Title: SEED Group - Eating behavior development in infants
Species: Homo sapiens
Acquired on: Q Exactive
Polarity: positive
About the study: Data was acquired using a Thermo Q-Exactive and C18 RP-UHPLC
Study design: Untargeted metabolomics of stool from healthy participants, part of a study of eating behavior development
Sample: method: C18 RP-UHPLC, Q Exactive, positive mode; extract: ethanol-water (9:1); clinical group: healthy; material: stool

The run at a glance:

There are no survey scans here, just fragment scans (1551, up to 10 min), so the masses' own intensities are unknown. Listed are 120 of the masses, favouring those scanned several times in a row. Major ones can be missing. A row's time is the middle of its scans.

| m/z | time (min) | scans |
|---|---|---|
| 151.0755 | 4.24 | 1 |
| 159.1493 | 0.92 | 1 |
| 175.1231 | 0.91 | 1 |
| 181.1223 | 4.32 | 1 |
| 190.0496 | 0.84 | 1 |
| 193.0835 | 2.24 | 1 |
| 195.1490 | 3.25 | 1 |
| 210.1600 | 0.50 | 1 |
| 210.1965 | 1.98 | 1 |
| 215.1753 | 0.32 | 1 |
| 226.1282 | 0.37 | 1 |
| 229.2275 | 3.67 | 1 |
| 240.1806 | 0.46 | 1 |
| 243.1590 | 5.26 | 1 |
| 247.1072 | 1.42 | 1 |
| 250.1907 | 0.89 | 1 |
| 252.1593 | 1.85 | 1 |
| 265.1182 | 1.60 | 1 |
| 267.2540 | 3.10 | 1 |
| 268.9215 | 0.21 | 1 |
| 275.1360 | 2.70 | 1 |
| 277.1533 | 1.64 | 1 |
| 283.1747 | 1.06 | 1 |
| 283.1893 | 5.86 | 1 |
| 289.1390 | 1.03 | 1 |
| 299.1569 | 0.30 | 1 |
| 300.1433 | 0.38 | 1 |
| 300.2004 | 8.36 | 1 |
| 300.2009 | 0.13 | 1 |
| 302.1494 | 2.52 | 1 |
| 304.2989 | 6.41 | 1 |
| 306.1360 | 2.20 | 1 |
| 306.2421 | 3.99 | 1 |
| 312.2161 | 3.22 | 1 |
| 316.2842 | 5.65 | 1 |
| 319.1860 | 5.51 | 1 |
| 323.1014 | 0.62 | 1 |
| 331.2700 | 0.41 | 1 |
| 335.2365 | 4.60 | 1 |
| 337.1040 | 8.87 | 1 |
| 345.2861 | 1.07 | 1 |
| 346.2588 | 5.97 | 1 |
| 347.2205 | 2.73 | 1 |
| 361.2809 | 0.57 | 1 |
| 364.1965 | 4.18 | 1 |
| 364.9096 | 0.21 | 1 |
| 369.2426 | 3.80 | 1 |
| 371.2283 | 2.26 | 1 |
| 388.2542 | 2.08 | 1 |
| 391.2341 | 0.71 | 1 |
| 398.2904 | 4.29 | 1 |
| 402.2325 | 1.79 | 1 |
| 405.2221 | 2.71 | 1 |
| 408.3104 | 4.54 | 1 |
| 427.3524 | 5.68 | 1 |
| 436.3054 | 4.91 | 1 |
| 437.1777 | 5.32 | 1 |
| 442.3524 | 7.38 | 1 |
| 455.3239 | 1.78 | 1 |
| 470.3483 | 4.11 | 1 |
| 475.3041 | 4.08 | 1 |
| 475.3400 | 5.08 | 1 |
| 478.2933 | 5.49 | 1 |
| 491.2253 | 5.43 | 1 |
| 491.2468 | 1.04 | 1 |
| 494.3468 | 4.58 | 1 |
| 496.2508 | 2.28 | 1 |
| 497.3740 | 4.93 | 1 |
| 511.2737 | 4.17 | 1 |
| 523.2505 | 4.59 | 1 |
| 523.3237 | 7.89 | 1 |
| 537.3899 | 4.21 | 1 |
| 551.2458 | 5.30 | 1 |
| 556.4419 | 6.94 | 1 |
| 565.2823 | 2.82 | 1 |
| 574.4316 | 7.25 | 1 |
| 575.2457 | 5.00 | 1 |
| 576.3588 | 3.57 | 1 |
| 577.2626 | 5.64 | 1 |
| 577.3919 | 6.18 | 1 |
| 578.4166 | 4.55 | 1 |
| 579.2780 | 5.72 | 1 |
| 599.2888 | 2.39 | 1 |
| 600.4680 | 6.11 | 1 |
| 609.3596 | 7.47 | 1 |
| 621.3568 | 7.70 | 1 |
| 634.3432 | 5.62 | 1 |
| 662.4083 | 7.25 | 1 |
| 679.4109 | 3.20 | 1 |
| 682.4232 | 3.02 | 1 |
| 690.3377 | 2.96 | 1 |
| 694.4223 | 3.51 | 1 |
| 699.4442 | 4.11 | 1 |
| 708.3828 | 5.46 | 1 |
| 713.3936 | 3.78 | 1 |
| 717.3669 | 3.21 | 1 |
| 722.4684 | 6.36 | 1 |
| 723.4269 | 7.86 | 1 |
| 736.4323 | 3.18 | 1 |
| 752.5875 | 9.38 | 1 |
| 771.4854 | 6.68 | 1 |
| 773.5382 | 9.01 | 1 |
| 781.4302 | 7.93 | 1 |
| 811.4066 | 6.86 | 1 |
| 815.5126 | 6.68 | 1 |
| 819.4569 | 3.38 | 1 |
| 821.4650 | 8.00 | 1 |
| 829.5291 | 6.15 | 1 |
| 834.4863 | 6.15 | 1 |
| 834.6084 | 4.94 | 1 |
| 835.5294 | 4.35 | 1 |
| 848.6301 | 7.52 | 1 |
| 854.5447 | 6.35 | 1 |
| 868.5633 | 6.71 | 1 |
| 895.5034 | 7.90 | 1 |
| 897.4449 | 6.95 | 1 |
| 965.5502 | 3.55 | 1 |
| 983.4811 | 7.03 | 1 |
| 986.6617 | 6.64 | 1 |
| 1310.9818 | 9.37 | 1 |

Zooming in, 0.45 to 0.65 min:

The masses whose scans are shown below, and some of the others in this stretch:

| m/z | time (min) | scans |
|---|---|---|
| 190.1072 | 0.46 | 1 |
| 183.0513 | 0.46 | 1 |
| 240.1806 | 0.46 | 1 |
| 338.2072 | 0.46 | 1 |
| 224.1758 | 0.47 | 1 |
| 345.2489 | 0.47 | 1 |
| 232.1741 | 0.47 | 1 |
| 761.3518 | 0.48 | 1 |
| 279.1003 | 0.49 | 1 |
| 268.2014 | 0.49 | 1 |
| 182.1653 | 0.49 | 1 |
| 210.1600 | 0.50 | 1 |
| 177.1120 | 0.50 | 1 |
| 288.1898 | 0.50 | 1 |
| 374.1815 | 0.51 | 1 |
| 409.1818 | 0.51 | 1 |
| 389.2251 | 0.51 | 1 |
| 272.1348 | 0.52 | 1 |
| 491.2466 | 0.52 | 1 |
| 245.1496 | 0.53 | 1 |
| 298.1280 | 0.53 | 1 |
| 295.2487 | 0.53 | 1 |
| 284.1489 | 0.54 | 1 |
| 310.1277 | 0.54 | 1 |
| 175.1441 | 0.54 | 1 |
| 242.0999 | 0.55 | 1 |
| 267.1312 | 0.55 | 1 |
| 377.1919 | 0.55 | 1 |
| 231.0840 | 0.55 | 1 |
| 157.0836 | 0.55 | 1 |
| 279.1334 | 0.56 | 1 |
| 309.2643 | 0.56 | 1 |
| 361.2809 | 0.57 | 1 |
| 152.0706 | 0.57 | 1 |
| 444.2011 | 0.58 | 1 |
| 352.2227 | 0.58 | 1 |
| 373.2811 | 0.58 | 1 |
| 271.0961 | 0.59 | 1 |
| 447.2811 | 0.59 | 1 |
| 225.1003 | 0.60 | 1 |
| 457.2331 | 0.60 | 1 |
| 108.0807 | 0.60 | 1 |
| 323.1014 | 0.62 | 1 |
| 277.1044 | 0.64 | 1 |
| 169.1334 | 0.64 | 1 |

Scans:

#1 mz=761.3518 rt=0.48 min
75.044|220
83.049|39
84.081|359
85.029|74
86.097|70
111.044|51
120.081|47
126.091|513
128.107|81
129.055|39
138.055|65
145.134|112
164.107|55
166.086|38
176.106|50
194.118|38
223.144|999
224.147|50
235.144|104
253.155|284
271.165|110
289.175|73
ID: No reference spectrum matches. No formula scored well. Small ions: 164.107 C10H14NO+, 145.134 C7H17N2O+, 138.055 C7H8NO2+, 128.107 C7H14NO+, 126.091 C7H12NO+, 111.044 C6H7O2+, 86.097 C5H12N+, 85.029 C4H5O2+, 84.081 C5H10N+, 75.044 C3H7O2+.

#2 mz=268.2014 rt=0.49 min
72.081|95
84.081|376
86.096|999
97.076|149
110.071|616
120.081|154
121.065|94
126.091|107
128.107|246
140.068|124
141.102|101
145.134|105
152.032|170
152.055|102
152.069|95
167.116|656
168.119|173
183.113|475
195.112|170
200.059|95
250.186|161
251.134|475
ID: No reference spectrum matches. No formula scored well. Small ions: 145.134 C7H17N2O+, 141.102 C7H13N2O+, 128.107 C7H14NO+, 126.091 C7H12NO+, 121.065 C8H9O+, 120.081 C8H10N+, 110.071 C5H8N3+, 97.076 C5H9N2+, 86.096 C5H12N+, 84.081 C5H10N+, 72.081 C4H10N+.

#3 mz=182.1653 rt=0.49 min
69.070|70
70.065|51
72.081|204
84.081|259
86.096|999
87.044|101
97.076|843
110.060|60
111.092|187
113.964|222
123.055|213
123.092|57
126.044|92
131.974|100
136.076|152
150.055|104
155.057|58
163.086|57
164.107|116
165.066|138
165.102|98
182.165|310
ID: C10H20N3+; most likely C10H19N3 as [M+H]+. No structure assigned.
Peak formulas, by exact mass:
  182.165 C10H20N3+ precursor
  123.092 C7H11N2+
  111.092 C6H11N2+
  97.076 C5H9N2+
  86.096 C5H12N+
  84.081 C5H10N+
  72.081 C4H10N+
  70.065 C4H8N+
  69.070 C5H9+

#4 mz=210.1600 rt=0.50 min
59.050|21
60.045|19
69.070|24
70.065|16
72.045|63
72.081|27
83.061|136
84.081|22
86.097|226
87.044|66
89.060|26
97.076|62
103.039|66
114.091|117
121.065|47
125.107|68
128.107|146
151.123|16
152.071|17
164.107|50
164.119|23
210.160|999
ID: C11H20N3O+; most likely C11H19N3O as [M+H]+. No structure assigned.
Peak formulas, by exact mass:
  210.160 C11H20N3O+ precursor
  164.119 C9H14N3+
  164.107 C10H14NO+
  151.123 C9H15N2+
  128.107 C7H14NO+
  125.107 C7H13N2+
  121.065 C8H9O+
  114.091 C6H12NO+
  97.076 C5H9N2+
  86.097 C5H12N+
  84.081 C5H10N+
  83.061 C4H7N2+
  72.081 C4H10N+
  72.045 C3H6NO+
  70.065 C4H8N+
  69.070 C5H9+
  60.045 C2H6NO+
  59.050 C3H7O+

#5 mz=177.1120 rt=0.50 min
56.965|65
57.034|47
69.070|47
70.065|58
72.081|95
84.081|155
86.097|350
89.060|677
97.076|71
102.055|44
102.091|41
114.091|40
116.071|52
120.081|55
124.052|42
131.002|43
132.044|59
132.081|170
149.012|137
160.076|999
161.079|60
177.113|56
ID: Possibly a dimer of the ion at 89.060. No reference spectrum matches. No formula scored well. Small ions: 132.081 C9H10N+, 120.081 C8H10N+, 116.071 C5H10NO2+, 97.076 C5H9N2+, 89.060 C4H9O2+, 86.097 C5H12N+, 84.081 C5H10N+, 72.081 C4H10N+, 70.065 C4H8N+.

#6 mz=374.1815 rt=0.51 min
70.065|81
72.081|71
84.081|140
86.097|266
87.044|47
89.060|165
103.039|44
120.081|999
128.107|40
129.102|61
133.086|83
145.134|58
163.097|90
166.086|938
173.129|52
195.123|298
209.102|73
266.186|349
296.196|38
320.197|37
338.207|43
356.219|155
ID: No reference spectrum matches. No formula scored well. Small ions: 173.129 C8H17N2O2+, 145.134 C7H17N2O+, 129.102 C6H13N2O+, 120.081 C8H10N+, 89.060 C4H9O2+, 86.097 C5H12N+, 84.081 C5H10N+, 72.081 C4H10N+, 70.065 C4H8N+.

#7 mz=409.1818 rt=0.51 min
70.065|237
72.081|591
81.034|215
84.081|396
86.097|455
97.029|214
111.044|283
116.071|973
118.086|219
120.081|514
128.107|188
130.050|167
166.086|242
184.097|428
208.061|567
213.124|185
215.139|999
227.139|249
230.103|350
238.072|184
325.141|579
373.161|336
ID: Ion formula probably C16H29N2O10+.
Structure candidates for C16H28N2O10 [M+H]+, most likely first:
  N-(1-deoxyfructos-1-yl)-isoleucyl-aspartate, CCC(C)C(NCC1(O)OCC(O)C(O)C1O)C(=O)NC(CC(=O)O)C(=O)O 0.14
  N-(1-deoxyfructos-1-yl)-valyl-glutamate, CC(C)C(NCC1(O)OCC(O)C(O)C1O)C(=O)NC(CCC(=O)O)C(=O)O 0.09
  none of these 0.77
Peak formulas, by exact mass:
  373.161 C16H25N2O8+
  325.141 C15H21N2O6+
  230.103 C10H16NO5+
  227.139 C11H19N2O3+
  215.139 C10H19N2O3+
  213.124 C10H17N2O3+
  208.061 C10H10NO4+
  184.097 C9H14NO3+
  166.086 C9H12NO2+
  130.050 C5H8NO3+
  128.107 C7H14NO+
  120.081 C8H10N+
  118.086 C5H12NO2+
  116.071 C5H10NO2+
  111.044 C6H7O2+
  97.029 C5H5O2+
  86.097 C5H12N+
  84.081 C5H10N+
  81.034 C5H5O+
  72.081 C4H10N+
  70.065 C4H8N+

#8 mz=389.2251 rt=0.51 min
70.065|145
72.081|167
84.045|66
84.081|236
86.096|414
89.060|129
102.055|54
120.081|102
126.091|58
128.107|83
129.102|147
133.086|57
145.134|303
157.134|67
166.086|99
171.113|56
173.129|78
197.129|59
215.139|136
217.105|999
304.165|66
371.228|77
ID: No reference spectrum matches. Tentative formulas, best first: C22H33N2O2S+ 0.19. Small ions: 173.129 C8H17N2O2+, 157.134 C8H17N2O+, 145.134 C7H17N2O+, 129.102 C6H13N2O+, 128.107 C7H14NO+, 126.091 C7H12NO+, 120.081 C8H10N+, 102.055 C4H8NO2+, 89.060 C4H9O2+, 86.096 C5H12N+, 84.081 C5H10N+, 84.045 C4H6NO+, 72.081 C4H10N+, 70.065 C4H8N+.

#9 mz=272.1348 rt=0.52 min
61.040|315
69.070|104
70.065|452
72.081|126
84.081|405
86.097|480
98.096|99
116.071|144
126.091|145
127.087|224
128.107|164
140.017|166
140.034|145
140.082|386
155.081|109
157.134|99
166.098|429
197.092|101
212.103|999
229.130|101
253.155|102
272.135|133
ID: C10H18N5O4+; most likely C10H17N5O4 as [M+H]+. No structure assigned.
Peak formulas, by exact mass:
  272.135 C10H18N5O4+ precursor
  229.130 C9H17N4O3+
  212.103 C9H14N3O3+
  197.092 C9H13N2O3+
  166.098 C8H12N3O+
  157.134 C8H17N2O+
  155.081 C7H11N2O2+
  140.082 C6H10N3O+
  140.034 C6H6NO3+
  128.107 C7H14NO+
  127.087 C6H11N2O+
  126.091 C7H12NO+
  116.071 C5H10NO2+
  98.096 C6H12N+
  86.097 C5H12N+
  84.081 C5H10N+
  72.081 C4H10N+
  70.065 C4H8N+
  69.070 C5H9+

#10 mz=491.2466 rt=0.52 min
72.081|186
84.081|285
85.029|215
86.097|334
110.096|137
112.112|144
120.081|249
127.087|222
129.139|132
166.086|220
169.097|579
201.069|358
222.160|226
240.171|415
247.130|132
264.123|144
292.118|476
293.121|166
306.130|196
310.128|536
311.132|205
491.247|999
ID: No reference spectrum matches. No formula scored well. Small ions: 169.097 C8H13N2O2+, 129.139 C7H17N2+, 127.087 C6H11N2O+, 120.081 C8H10N+, 112.112 C7H14N+, 110.096 C7H12N+, 86.097 C5H12N+, 85.029 C4H5O2+, 84.081 C5H10N+, 72.081 C4H10N+.

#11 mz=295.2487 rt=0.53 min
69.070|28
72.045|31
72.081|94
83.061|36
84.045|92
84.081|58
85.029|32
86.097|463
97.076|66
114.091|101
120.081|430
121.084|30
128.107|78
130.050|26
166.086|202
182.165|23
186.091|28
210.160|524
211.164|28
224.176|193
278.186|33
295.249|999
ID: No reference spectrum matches. Tentative formulas, best first: C16H31N4O+ 0.30. Small ions: 128.107 C7H14NO+, 120.081 C8H10N+, 114.091 C6H12NO+, 97.076 C5H9N2+, 86.097 C5H12N+, 85.029 C4H5O2+, 84.081 C5H10N+, 84.045 C4H6NO+, 83.061 C4H7N2+, 72.081 C4H10N+, 72.045 C3H6NO+, 69.070 C5H9+.

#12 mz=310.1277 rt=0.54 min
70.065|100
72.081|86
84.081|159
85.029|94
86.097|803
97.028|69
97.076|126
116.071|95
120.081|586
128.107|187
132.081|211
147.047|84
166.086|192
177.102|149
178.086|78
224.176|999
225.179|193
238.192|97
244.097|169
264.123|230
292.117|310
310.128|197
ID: C15H20NO6+; most likely C15H19NO6 as [M+H]+. No structure assigned. This scan alone may not settle the call.
Peak formulas, by exact mass:
  310.128 C15H20NO6+ precursor
  292.117 C15H18NO5+
  264.123 C14H18NO4+
  244.097 C14H14NO3+
  178.086 C10H12NO2+
  166.086 C9H12NO2+
  132.081 C9H10N+
  128.107 C7H14NO+
  120.081 C8H10N+
  116.071 C5H10NO2+
  97.028 C5H5O2+
  86.097 C5H12N+
  85.029 C4H5O2+
  84.081 C5H10N+
  72.081 C4H10N+
  70.065 C4H8N+

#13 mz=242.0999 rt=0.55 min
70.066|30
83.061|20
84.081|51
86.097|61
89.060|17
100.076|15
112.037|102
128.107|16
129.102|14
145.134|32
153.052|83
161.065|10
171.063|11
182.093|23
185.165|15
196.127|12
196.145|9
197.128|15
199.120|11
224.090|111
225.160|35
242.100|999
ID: Likely pantothenic acid, CC(C)(CO)C(O)C(=O)NCCC(=O)O (C9H17NO5, [M+Na]+). Class: Organooxygen compounds.
Structure candidates for C9H17NO5 [M+Na]+, most likely first:
  pantothenic acid, CC(C)(CO)C(O)C(=O)NCCC(=O)O 0.72
  3-[(2,4-dihydroxy-4-methylpentanoyl)amino]propanoic acid, CC(C)(O)CC(O)C(=O)NCCC(=O)O 0.06
  CC(C)(CO)C(O)C(=O)OCCC(N)=O 0.05
  none of these 0.17
Peak formulas, by exact mass:
  242.100 C9H17NNaO5+ precursor
  224.090 C9H15NNaO4+
  171.063 C6H12NaO4+
  153.052 C6H10NaO3+
  128.107 C7H14NO+
  112.037 C3H7NNaO2+
  100.076 C5H10NO+
  89.060 C4H9O2+
  86.097 C5H12N+
  84.081 C5H10N+
  70.066 C4H8N+

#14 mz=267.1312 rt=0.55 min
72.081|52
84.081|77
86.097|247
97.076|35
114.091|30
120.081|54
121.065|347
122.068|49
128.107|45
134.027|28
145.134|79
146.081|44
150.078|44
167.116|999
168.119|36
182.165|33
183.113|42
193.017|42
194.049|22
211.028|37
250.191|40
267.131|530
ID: C11H20N2NaO4+; most likely C11H20N2O4 as [M+Na]+. No structure assigned.
Structure candidates for C11H20N2O4 [M+Na]+, most likely first:
  CC(=O)NCCCCCNC(=O)CCC(=O)O (in silico) 0.18
  none of these 0.82
Peak formulas, by exact mass:
  267.131 C11H20N2NaO4+ precursor
  183.113 C9H15N2O2+
  167.116 C7H16N2NaO+
  146.081 C6H12NO3+
  145.134 C7H17N2O+
  128.107 C7H14NO+
  121.065 C8H9O+
  120.081 C8H10N+
  86.097 C5H12N+
  84.081 C5H10N+
  72.081 C4H10N+

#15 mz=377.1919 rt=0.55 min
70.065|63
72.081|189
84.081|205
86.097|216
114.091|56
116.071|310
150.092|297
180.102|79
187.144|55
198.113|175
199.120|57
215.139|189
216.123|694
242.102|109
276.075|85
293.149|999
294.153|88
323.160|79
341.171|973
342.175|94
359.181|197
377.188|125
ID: C16H29N2O8+; most likely C16H28N2O8 as [M+H]+. No structure assigned. Class: Carboxylic acids and derivatives.
Structure candidates for C16H28N2O8 [M+H]+, most likely first:
  CC(C)C(NCC(=O)C(O)C(O)C(O)CO)C(=O)N1CCCC1C(=O)O (in silico) 0.09
  CC(C)C(NCC1(O)OC(CO)C(O)C1O)C(=O)N1CCCC1C(=O)O (in silico) 0.05
  none of these 0.86
Peak formulas, by exact mass:
  377.188 C16H29N2O8+ precursor
  359.181 C16H27N2O7+
  341.171 C16H25N2O6+
  323.160 C16H23N2O5+
  293.149 C15H21N2O4+
  242.102 C11H16NO5+
  216.123 C10H18NO4+
  215.139 C10H19N2O3+
  198.113 C10H16NO3+
  187.144 C9H19N2O2+
  180.102 C10H14NO2+
  150.092 C9H12NO+
  116.071 C5H10NO2+
  114.091 C6H12NO+
  86.097 C5H12N+
  84.081 C5H10N+
  72.081 C4H10N+
  70.065 C4H8N+

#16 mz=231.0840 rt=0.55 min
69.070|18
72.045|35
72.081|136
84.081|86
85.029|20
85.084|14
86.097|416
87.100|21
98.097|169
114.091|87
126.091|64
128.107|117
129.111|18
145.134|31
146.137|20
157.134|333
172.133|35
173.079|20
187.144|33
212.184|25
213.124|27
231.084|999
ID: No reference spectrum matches. No formula scored well. Small ions: 126.091 C7H12NO+, 84.081 C5H10N+, 72.081 C4H10N+, 72.045 C3H6NO+.

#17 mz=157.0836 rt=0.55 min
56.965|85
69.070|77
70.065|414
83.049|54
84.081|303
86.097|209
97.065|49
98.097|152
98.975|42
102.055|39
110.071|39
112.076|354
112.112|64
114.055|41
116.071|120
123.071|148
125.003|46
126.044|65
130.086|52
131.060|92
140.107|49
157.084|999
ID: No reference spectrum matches. No formula scored well. Small ions: 116.071 C5H10NO2+, 114.055 C5H8NO2+, 112.076 C6H10NO+, 110.071 C5H8N3+, 102.055 C4H8NO2+, 84.081 C5H10N+, 83.049 C5H7O+.

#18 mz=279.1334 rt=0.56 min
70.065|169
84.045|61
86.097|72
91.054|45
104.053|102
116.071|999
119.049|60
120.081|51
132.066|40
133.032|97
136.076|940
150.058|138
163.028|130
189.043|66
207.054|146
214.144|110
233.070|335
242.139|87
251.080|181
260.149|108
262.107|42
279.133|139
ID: Tentatively tyrosyl-proline, NC(Cc1ccc(O)cc1)C(=O)N1CCCC1C(=O)O or a related isomer (C14H18N2O4, [M+H]+). Class: Carboxylic acids and derivatives.
Peak formulas, by exact mass:
  279.133 C14H19N2O4+ precursor
  262.107 C14H16NO4+
  136.076 C8H10NO+
  120.081 C8H10N+
  119.049 C8H7O+
  116.071 C5H10NO2+
  91.054 C7H7+
  86.097 C5H12N+
  84.045 C4H6NO+
  70.065 C4H8N+

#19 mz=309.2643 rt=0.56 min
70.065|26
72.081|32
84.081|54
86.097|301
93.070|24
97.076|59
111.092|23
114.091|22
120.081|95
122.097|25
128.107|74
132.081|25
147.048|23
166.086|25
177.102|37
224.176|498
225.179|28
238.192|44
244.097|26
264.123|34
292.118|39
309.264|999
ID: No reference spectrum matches. Tentative formulas, best first: C17H33N4O+ 0.19. Small ions: 128.107 C7H14NO+, 122.097 C8H12N+, 120.081 C8H10N+, 97.076 C5H9N2+, 86.097 C5H12N+, 84.081 C5H10N+, 72.081 C4H10N+, 70.065 C4H8N+.

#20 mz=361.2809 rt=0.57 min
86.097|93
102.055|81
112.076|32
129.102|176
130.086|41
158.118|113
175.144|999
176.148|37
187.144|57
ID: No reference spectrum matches. Tentative formulas, best first: C17H37N4O4+ 0.74. If right, neutral C17H36N4O4, [M+H]+. Under C17H37N4O4+: peaks explained: 187.144 C9H19N2O2+, 175.144 C8H19N2O2+, 158.118 C8H16NO2+, 130.086 C6H12NO2+, 129.102 C6H13N2O+, 102.055 C4H8NO2+, 86.097 C5H12N+.

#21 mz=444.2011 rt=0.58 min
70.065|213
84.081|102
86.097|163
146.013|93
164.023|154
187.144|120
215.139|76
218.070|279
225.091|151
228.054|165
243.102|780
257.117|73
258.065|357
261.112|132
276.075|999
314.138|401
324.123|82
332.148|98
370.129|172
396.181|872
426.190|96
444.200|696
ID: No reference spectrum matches. No formula scored well. Small ions: 86.097 C5H12N+, 84.081 C5H10N+, 70.065 C4H8N+.

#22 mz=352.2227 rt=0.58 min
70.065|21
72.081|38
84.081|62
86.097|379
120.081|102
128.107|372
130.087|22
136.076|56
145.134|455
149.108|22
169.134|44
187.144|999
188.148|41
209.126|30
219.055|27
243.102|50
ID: Ion formula probably C18H30N3O4+. The call may need more than this one scan.
Structure candidates for C18H29N3O4 [M+H]+, most likely first:
  CC(=O)NCCCCNCCCNC(=O)CCc1ccc(O)c(O)c1 (in silico) 0.08
  CC(=O)NCCCNCCCCNC(=O)CCc1ccc(O)c(O)c1 (in silico) 0.03
  none of these 0.89
Peak formulas, by exact mass:
  187.144 C9H19N2O2+
  169.134 C9H17N2O+
  145.134 C7H17N2O+
  136.076 C8H10NO+
  128.107 C7H14NO+
  120.081 C8H10N+
  86.097 C5H12N+
  84.081 C5H10N+

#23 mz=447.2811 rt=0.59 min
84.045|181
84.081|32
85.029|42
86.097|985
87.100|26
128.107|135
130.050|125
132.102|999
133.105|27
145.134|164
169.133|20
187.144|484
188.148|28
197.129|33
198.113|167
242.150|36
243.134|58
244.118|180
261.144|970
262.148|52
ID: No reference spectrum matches. Tentative formulas, best first: C20H39N4O7+ 0.20. Small ions: 145.134 C7H17N2O+, 132.102 C6H14NO2+, 130.050 C5H8NO3+, 128.107 C7H14NO+, 86.097 C5H12N+, 84.045 C4H6NO+.

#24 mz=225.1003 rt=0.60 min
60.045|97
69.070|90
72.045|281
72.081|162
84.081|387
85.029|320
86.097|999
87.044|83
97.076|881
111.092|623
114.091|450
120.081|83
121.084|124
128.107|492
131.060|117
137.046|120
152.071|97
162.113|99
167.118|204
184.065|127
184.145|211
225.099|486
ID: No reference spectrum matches. No formula scored well. Mass differences fit C2H8NO4P to 84.081. Small ions: 162.113 C7H16NO3+, 152.071 C8H10NO2+, 137.046 C5H5N4O+, 131.060 C8H7N2+, 128.107 C7H14NO+, 120.081 C8H10N+, 114.091 C6H12NO+, 111.092 C6H11N2+, 97.076 C5H9N2+, 87.044 C4H7O2+, 86.097 C5H12N+, 84.081 C5H10N+, 72.081 C4H10N+, 72.045 C3H6NO+, 69.070 C5H9+, 60.045 C2H6NO+.

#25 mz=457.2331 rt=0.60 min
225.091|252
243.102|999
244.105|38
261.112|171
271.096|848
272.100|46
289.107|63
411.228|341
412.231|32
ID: The ion is C25H33N2O6+.
Peak formulas, by exact mass:
  411.228 C24H31N2O4+
  289.107 C16H17O5+
  271.096 C16H15O4+
  261.112 C15H17O4+
  243.102 C15H15O3+
  225.091 C15H13O2+

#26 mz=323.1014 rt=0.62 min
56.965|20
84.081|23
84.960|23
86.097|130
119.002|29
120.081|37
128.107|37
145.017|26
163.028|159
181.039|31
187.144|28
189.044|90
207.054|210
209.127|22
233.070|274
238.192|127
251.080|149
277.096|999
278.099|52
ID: Reads as metal adduct ion.

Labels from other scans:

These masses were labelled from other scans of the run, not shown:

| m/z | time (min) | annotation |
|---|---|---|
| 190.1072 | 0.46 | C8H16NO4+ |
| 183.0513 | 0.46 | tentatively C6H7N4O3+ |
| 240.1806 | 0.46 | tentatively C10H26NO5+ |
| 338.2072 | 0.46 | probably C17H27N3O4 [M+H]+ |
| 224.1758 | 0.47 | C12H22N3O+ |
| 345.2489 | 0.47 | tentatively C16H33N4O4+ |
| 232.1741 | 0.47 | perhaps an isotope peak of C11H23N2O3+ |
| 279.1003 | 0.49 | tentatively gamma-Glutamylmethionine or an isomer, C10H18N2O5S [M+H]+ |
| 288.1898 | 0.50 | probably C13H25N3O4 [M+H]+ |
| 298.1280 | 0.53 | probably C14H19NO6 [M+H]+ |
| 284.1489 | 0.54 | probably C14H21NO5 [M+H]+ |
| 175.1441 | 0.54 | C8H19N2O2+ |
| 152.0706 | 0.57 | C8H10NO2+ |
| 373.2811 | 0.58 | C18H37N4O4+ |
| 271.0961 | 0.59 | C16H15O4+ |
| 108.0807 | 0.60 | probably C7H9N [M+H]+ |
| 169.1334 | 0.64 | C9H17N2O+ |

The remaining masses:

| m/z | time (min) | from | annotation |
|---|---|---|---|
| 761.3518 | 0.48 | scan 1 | not assigned |
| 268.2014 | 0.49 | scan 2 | not assigned |
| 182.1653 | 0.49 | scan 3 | probably C10H19N3 [M+H]+ |
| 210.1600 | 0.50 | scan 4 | probably C11H19N3O [M+H]+ |
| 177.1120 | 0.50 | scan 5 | not assigned |
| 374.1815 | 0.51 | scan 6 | not assigned |
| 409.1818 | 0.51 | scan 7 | tentatively C16H29N2O10+ |
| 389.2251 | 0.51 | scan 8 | not assigned |
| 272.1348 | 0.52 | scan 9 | probably C10H17N5O4 [M+H]+ |
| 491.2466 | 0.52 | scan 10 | not assigned |
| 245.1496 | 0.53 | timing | probably [M+H]+ of the molecule that gives 267.1312 (C11H20N2O4) |
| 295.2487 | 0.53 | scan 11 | not assigned |
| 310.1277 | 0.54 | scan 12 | probably C15H19NO6 [M+H]+ |
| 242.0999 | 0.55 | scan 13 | likely pantothenic acid, C9H17NO5 [M+Na]+ |
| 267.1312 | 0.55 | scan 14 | probably C11H20N2O4 [M+Na]+ |
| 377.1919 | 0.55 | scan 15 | probably C16H28N2O8 [M+H]+ |
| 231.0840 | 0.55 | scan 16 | not assigned |
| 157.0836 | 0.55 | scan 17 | not assigned |
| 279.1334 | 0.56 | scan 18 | tentatively tyrosyl-proline or an isomer, C14H18N2O4 [M+H]+ |
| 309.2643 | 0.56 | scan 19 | not assigned |
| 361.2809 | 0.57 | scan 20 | not assigned |
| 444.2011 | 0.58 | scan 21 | not assigned |
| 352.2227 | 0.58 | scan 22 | tentatively C18H30N3O4+ |
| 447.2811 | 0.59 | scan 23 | not assigned |
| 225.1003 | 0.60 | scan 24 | not assigned |
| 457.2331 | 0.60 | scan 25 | C25H33N2O6+ |
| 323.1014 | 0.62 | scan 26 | probably a metal adduct ion |
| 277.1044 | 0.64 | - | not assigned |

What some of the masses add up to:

- At 0.55 min, 2 masses probably come from one molecule, C11H20N2O4: 267.1312 [M+Na]+ and 245.1496 [M+H]+.